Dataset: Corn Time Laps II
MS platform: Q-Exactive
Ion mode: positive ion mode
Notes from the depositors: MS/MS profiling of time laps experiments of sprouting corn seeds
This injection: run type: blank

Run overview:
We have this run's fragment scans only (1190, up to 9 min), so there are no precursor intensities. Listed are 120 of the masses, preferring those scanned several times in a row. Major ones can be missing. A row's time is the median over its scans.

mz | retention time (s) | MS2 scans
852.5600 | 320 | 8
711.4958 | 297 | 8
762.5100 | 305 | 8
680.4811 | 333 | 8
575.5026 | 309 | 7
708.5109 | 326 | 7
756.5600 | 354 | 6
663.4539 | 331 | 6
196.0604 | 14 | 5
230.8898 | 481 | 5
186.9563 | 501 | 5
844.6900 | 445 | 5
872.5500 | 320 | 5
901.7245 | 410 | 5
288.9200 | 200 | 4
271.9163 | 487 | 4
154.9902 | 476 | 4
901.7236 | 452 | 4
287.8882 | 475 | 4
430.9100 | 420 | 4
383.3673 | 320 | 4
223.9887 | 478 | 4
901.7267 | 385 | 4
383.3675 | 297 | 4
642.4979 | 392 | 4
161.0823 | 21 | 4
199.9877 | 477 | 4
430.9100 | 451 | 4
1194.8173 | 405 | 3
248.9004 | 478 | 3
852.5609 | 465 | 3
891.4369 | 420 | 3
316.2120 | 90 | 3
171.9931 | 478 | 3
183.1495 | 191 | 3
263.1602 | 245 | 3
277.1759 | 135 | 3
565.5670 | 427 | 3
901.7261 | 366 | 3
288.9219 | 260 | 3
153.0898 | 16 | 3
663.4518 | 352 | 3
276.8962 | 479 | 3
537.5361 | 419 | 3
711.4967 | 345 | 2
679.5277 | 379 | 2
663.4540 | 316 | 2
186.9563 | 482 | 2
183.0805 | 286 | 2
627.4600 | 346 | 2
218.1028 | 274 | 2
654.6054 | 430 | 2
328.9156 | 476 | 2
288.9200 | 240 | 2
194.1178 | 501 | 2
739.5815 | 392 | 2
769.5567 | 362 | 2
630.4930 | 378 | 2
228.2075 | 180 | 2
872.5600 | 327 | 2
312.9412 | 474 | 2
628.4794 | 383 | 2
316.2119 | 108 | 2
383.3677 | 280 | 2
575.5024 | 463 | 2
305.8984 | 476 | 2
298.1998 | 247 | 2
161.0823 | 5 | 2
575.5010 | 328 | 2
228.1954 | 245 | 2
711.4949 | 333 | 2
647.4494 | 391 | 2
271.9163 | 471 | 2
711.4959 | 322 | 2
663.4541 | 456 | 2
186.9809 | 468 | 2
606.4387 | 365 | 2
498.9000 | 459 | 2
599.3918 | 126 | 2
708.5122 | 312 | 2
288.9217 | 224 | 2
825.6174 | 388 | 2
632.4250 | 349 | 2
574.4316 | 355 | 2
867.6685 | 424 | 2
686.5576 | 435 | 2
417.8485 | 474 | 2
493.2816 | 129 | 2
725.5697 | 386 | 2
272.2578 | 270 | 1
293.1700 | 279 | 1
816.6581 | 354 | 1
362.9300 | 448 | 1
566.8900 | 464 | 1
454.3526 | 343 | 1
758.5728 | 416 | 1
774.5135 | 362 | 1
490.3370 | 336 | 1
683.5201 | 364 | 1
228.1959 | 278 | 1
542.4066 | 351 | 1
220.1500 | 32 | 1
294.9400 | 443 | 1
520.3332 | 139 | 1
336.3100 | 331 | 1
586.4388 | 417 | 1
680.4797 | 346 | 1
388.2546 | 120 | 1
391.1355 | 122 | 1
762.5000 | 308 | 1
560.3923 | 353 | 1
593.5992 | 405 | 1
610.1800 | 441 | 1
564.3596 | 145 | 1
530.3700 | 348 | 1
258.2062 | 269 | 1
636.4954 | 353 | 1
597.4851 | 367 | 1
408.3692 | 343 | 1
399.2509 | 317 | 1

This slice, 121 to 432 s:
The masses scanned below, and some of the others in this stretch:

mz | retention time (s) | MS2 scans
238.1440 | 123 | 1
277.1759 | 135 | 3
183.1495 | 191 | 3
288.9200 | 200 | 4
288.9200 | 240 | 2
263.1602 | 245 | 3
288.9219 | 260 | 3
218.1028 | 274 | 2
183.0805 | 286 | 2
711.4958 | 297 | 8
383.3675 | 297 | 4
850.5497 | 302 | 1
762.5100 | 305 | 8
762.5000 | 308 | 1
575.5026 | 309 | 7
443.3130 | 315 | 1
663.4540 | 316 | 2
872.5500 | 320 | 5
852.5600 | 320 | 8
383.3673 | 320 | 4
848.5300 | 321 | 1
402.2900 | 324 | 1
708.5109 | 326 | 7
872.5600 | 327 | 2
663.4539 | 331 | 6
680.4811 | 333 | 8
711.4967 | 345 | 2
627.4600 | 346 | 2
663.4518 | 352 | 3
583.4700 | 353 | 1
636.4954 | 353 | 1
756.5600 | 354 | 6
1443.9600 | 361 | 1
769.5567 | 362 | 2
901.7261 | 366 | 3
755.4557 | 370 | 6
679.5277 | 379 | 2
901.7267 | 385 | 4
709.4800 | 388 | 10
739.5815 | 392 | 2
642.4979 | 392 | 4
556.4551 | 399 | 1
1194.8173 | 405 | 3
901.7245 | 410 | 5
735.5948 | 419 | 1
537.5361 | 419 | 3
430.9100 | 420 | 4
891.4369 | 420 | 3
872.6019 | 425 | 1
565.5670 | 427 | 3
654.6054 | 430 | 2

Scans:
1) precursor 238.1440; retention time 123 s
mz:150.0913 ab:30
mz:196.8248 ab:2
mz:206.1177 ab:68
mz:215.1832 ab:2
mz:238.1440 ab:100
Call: Likely formula C13H19NO3 ([M+H]+, ion C13H20NO3+).
Assigned peaks: 150.0913: C9H12NO+; 206.1177: C12H16NO2+; 238.1440: C13H20NO3+ precursor
Candidates for C13H19NO3 [M+H]+, with the chance of each: 2-(4-methoxyphenyl)-N-(3-methoxypropyl)acetamide, COCCCNC(=O)Cc1ccc(OC)cc1 0.07; COCCCNCC1COc2ccccc2O1 0.03; none of these 0.90

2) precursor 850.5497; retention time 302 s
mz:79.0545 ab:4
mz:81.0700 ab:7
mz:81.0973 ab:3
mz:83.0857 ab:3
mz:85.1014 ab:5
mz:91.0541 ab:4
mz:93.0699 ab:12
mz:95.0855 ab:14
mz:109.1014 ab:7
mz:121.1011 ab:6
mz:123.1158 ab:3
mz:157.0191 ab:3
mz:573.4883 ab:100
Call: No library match. No confident formula. Fragments with one fitting formula: 121.1011 C9H13+, 109.1014 C8H13+, 95.0855 C7H11+, 93.0699 C7H9+, 81.0700 C6H9+.

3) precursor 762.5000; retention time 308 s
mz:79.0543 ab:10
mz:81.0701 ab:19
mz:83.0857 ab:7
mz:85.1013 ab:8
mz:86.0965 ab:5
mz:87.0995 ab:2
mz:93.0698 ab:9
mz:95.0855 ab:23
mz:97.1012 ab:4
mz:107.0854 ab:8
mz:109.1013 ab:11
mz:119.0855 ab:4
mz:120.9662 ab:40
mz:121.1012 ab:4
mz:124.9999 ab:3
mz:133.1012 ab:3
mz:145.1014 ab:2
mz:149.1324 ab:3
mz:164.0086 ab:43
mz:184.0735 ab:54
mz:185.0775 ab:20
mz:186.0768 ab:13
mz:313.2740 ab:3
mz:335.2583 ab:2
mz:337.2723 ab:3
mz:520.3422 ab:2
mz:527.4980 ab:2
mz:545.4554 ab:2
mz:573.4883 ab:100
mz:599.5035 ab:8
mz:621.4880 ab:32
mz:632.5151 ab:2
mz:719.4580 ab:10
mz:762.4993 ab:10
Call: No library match. No confident formula. Fragments with one fitting formula: 109.1013 C8H13+, 107.0854 C8H11+, 95.0855 C7H11+, 93.0698 C7H9+, 85.1013 C6H13+, 83.0857 C6H11+, 81.0701 C6H9+, 79.0543 C6H7+.

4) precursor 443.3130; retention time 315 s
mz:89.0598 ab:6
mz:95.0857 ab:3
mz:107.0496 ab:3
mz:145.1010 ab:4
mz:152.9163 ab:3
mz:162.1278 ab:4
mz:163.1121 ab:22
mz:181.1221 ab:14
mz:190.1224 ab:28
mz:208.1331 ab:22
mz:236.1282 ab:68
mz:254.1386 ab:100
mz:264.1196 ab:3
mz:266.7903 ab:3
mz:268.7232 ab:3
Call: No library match. Formula candidates: C23H43N2O6+, score 0.18. Fragments with one fitting formula: 163.1121 C11H15O+, 89.0598 C4H9O2+.

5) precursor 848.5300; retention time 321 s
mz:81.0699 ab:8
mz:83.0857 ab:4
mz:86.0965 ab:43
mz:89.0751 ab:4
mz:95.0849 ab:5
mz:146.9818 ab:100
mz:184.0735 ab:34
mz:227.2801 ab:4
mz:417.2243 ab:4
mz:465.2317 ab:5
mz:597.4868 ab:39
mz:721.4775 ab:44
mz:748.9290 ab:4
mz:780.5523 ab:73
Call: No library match. No confident formula. Fragments with one fitting formula: 86.0965 C5H12N+, 81.0699 C6H9+.

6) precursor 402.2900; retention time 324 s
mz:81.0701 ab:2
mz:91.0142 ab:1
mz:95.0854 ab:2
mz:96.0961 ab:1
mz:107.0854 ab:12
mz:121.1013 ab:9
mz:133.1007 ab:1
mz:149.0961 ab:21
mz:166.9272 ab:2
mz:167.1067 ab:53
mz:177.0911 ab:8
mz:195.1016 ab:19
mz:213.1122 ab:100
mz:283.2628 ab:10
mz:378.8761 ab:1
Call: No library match. No confident formula. Fragments with one fitting formula: 149.0961 C10H13O+, 121.1013 C9H13+, 107.0854 C8H11+.

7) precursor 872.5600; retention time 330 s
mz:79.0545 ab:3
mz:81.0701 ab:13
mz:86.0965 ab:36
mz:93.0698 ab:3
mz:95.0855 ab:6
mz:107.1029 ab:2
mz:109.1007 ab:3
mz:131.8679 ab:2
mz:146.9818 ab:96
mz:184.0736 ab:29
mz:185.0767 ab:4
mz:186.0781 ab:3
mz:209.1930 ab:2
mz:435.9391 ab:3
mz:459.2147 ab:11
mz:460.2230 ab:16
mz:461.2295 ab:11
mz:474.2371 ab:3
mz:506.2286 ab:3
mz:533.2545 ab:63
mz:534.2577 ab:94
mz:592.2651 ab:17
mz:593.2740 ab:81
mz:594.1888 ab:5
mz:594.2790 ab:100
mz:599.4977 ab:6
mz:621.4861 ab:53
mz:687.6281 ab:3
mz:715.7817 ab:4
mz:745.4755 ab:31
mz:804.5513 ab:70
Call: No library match. No confident formula. Fragments with one fitting formula: 95.0855 C7H11+, 86.0965 C5H12N+, 81.0701 C6H9+.

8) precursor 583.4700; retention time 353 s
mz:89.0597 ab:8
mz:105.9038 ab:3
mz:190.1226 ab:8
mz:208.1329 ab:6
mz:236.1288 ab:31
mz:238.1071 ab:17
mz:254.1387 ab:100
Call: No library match. Formula candidates: C33H63N2O6+, score 0.14. Fragments with one fitting formula: 89.0597 C4H9O2+.

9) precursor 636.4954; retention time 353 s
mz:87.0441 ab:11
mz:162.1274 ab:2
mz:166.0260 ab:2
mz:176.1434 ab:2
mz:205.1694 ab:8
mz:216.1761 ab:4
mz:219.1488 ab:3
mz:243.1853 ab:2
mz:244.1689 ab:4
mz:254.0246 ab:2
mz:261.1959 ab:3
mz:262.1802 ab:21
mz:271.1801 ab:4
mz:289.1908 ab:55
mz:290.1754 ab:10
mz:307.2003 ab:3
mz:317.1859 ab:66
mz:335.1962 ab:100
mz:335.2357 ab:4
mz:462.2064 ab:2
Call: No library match. Formula candidates: C36H66N3O6+, score 0.12. Fragments with one fitting formula: 87.0441 C4H7O2+.

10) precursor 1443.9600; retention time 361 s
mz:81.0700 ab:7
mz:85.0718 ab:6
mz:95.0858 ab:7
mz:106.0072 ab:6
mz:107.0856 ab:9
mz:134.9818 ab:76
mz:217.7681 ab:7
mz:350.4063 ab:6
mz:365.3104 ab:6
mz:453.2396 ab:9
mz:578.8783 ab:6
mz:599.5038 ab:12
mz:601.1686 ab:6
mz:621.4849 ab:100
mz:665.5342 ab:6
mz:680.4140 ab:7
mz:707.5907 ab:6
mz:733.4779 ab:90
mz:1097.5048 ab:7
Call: Ion formula probably C80H142NaO16P2+. Another ion of the same compound would help confirm this. Some main peaks are unassigned, so the spectrum may be mixed.

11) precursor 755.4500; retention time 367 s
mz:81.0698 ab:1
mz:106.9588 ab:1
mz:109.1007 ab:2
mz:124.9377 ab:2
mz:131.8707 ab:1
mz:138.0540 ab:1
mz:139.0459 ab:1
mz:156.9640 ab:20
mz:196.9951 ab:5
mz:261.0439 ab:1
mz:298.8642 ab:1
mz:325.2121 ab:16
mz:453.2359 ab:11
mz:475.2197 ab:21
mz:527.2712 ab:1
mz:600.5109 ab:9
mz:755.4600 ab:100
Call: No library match. No confident formula. Fragments with one fitting formula: 109.1007 C8H13+, 81.0698 C6H9+.

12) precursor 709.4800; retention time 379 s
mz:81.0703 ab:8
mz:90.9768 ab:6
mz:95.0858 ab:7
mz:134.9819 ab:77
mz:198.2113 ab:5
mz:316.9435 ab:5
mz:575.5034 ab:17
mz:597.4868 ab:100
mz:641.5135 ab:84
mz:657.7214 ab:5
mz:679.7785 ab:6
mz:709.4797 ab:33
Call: Ion formula probably C38H71NaO8P+.

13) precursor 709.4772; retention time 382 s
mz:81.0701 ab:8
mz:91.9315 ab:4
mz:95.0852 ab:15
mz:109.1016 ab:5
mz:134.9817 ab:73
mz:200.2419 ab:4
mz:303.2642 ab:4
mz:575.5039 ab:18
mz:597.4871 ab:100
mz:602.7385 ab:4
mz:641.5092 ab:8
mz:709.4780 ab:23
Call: Likely formula C38H71O8P ([M+Na]+, ion C38H71NaO8P+).
Assigned peaks: 81.0701: C6H9+; 95.0852: C7H11+; 109.1016: C8H13+; 134.9817: CH5NaO4P+; 575.5039: C37H67O4+; 709.4780: C38H71NaO8P+ precursor

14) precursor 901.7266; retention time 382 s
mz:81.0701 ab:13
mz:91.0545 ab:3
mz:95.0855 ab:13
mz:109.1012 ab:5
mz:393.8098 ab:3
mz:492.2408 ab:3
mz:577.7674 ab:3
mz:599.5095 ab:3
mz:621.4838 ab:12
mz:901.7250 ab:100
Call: Ion formula probably C57H98NaO6+.
Assigned peaks: 81.0701: C6H9+; 91.0545: C7H7+; 95.0855: C7H11+; 109.1012: C8H13+; 621.4838: C39H66NaO4+; 901.7250: C57H98NaO6+ precursor

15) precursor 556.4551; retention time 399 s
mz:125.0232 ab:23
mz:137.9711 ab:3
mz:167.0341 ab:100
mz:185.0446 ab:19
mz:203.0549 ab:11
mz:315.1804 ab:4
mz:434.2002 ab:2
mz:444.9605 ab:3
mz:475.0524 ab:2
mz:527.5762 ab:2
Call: Ion formula probably C32H62NO6+.
Assigned peaks: 125.0232: C6H5O3+; 167.0341: C8H7O4+; 185.0446: C8H9O5+; 203.0549: C8H11O6+; 315.1804: C16H27O6+

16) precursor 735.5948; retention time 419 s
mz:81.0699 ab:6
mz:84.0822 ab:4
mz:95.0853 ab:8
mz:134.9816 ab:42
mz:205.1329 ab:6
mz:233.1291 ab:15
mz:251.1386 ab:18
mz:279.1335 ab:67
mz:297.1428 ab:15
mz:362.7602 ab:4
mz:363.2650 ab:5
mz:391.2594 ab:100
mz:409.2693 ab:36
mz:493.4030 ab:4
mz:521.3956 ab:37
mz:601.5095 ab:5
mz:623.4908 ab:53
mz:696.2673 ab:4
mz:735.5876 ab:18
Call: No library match. No confident formula. Fragments with one fitting formula: 95.0853 C7H11+, 81.0699 C6H9+.

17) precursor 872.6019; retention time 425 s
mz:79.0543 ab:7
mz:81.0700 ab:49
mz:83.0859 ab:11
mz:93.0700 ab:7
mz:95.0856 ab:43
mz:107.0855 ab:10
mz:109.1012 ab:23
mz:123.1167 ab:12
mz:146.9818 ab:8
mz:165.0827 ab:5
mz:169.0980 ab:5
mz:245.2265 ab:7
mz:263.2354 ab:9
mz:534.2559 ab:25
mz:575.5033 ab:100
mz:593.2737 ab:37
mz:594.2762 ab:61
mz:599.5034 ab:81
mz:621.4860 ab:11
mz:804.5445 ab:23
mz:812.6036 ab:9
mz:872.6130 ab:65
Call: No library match. No confident formula. Fragments with one fitting formula: 123.1167 C9H15+, 109.1012 C8H13+, 107.0855 C8H11+, 95.0856 C7H11+, 93.0700 C7H9+, 83.0859 C6H11+, 81.0700 C6H9+, 79.0543 C6H7+.

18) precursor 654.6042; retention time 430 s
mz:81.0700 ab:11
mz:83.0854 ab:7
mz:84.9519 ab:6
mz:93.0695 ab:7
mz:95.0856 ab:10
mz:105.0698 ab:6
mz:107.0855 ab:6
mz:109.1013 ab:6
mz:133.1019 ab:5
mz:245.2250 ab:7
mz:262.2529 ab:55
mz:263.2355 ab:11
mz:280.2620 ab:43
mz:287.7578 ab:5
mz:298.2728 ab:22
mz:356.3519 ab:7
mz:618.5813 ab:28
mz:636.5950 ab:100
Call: A weak lead: Cer 40:1;O4, C40H79NO5, [M+H]+.
Assigned peaks: 81.0700: C6H9+; 83.0854: C6H11+; 93.0695: C7H9+; 95.0856: C7H11+; 105.0698: C8H9+; 107.0855: C8H11+; 109.1013: C8H13+; 133.1019: C10H13+; 262.2529: C18H32N+; 356.3519: C22H46NO2+; 618.5813: C40H76NO3+; 636.5950: C40H78NO4+

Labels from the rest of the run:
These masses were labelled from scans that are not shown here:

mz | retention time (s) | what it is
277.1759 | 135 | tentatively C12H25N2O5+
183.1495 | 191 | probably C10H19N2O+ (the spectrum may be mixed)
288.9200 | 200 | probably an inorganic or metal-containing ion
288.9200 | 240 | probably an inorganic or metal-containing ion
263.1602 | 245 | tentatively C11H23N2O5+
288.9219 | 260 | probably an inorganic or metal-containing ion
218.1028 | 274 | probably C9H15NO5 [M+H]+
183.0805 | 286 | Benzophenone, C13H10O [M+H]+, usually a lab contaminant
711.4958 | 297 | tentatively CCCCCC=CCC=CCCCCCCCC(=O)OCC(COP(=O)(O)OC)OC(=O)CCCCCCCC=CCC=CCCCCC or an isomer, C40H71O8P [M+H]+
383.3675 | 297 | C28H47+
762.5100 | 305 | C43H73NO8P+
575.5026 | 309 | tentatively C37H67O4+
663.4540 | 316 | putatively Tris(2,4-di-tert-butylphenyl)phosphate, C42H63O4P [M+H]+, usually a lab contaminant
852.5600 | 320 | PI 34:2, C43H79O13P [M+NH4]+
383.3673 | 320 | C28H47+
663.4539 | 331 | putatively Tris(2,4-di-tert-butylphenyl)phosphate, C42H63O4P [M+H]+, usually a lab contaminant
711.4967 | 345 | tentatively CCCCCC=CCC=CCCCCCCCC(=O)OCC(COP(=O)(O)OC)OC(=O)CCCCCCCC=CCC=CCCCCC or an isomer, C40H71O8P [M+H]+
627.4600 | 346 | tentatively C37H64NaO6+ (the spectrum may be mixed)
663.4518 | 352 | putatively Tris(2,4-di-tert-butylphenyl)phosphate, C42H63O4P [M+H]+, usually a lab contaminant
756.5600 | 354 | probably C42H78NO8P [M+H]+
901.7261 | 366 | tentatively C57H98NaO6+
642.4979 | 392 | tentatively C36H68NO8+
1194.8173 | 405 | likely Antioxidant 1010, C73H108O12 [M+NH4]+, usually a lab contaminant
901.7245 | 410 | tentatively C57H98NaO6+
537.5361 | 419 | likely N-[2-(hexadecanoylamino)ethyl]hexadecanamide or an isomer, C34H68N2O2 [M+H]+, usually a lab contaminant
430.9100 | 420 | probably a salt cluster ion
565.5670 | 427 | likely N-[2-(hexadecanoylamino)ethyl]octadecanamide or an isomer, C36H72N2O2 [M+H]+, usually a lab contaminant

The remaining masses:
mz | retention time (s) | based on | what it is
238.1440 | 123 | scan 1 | probably C13H19NO3 [M+H]+
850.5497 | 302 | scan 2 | unknown
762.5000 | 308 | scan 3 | unknown
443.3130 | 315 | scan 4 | unknown
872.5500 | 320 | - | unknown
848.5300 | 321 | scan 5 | unknown
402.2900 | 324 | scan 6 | unknown
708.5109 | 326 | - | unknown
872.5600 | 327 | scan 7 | unknown
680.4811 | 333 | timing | probably [M+NH4]+ of the molecule that gives 663.4539 (putatively Tris(2,4-di-tert-butylphenyl)phosphate), usually a lab contaminant
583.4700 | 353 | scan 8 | unknown
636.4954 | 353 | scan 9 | unknown
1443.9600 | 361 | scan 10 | tentatively C80H142NaO16P2+ (the spectrum may be mixed)
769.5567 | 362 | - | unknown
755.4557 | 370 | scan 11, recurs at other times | unknown (perhaps background, or a peak's tail)
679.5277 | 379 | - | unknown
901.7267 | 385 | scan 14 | tentatively C57H98NaO6+
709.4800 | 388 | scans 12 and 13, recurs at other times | probably C38H71O8P [M+Na]+ (perhaps background, or a peak's tail)
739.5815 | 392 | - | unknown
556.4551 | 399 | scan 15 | tentatively C32H62NO6+
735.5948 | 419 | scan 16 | unknown
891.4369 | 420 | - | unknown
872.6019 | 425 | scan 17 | unknown
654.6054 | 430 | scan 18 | tentatively Cer 40:1;O4, C40H79NO5 [M+H]+

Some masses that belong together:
- At 331 s, 2 masses probably come from one molecule, putatively Tris(2,4-di-tert-butylphenyl)phosphate (C42H63O4P), usually a lab contaminant: 663.4539 [M+H]+ and 680.4811 [M+NH4]+.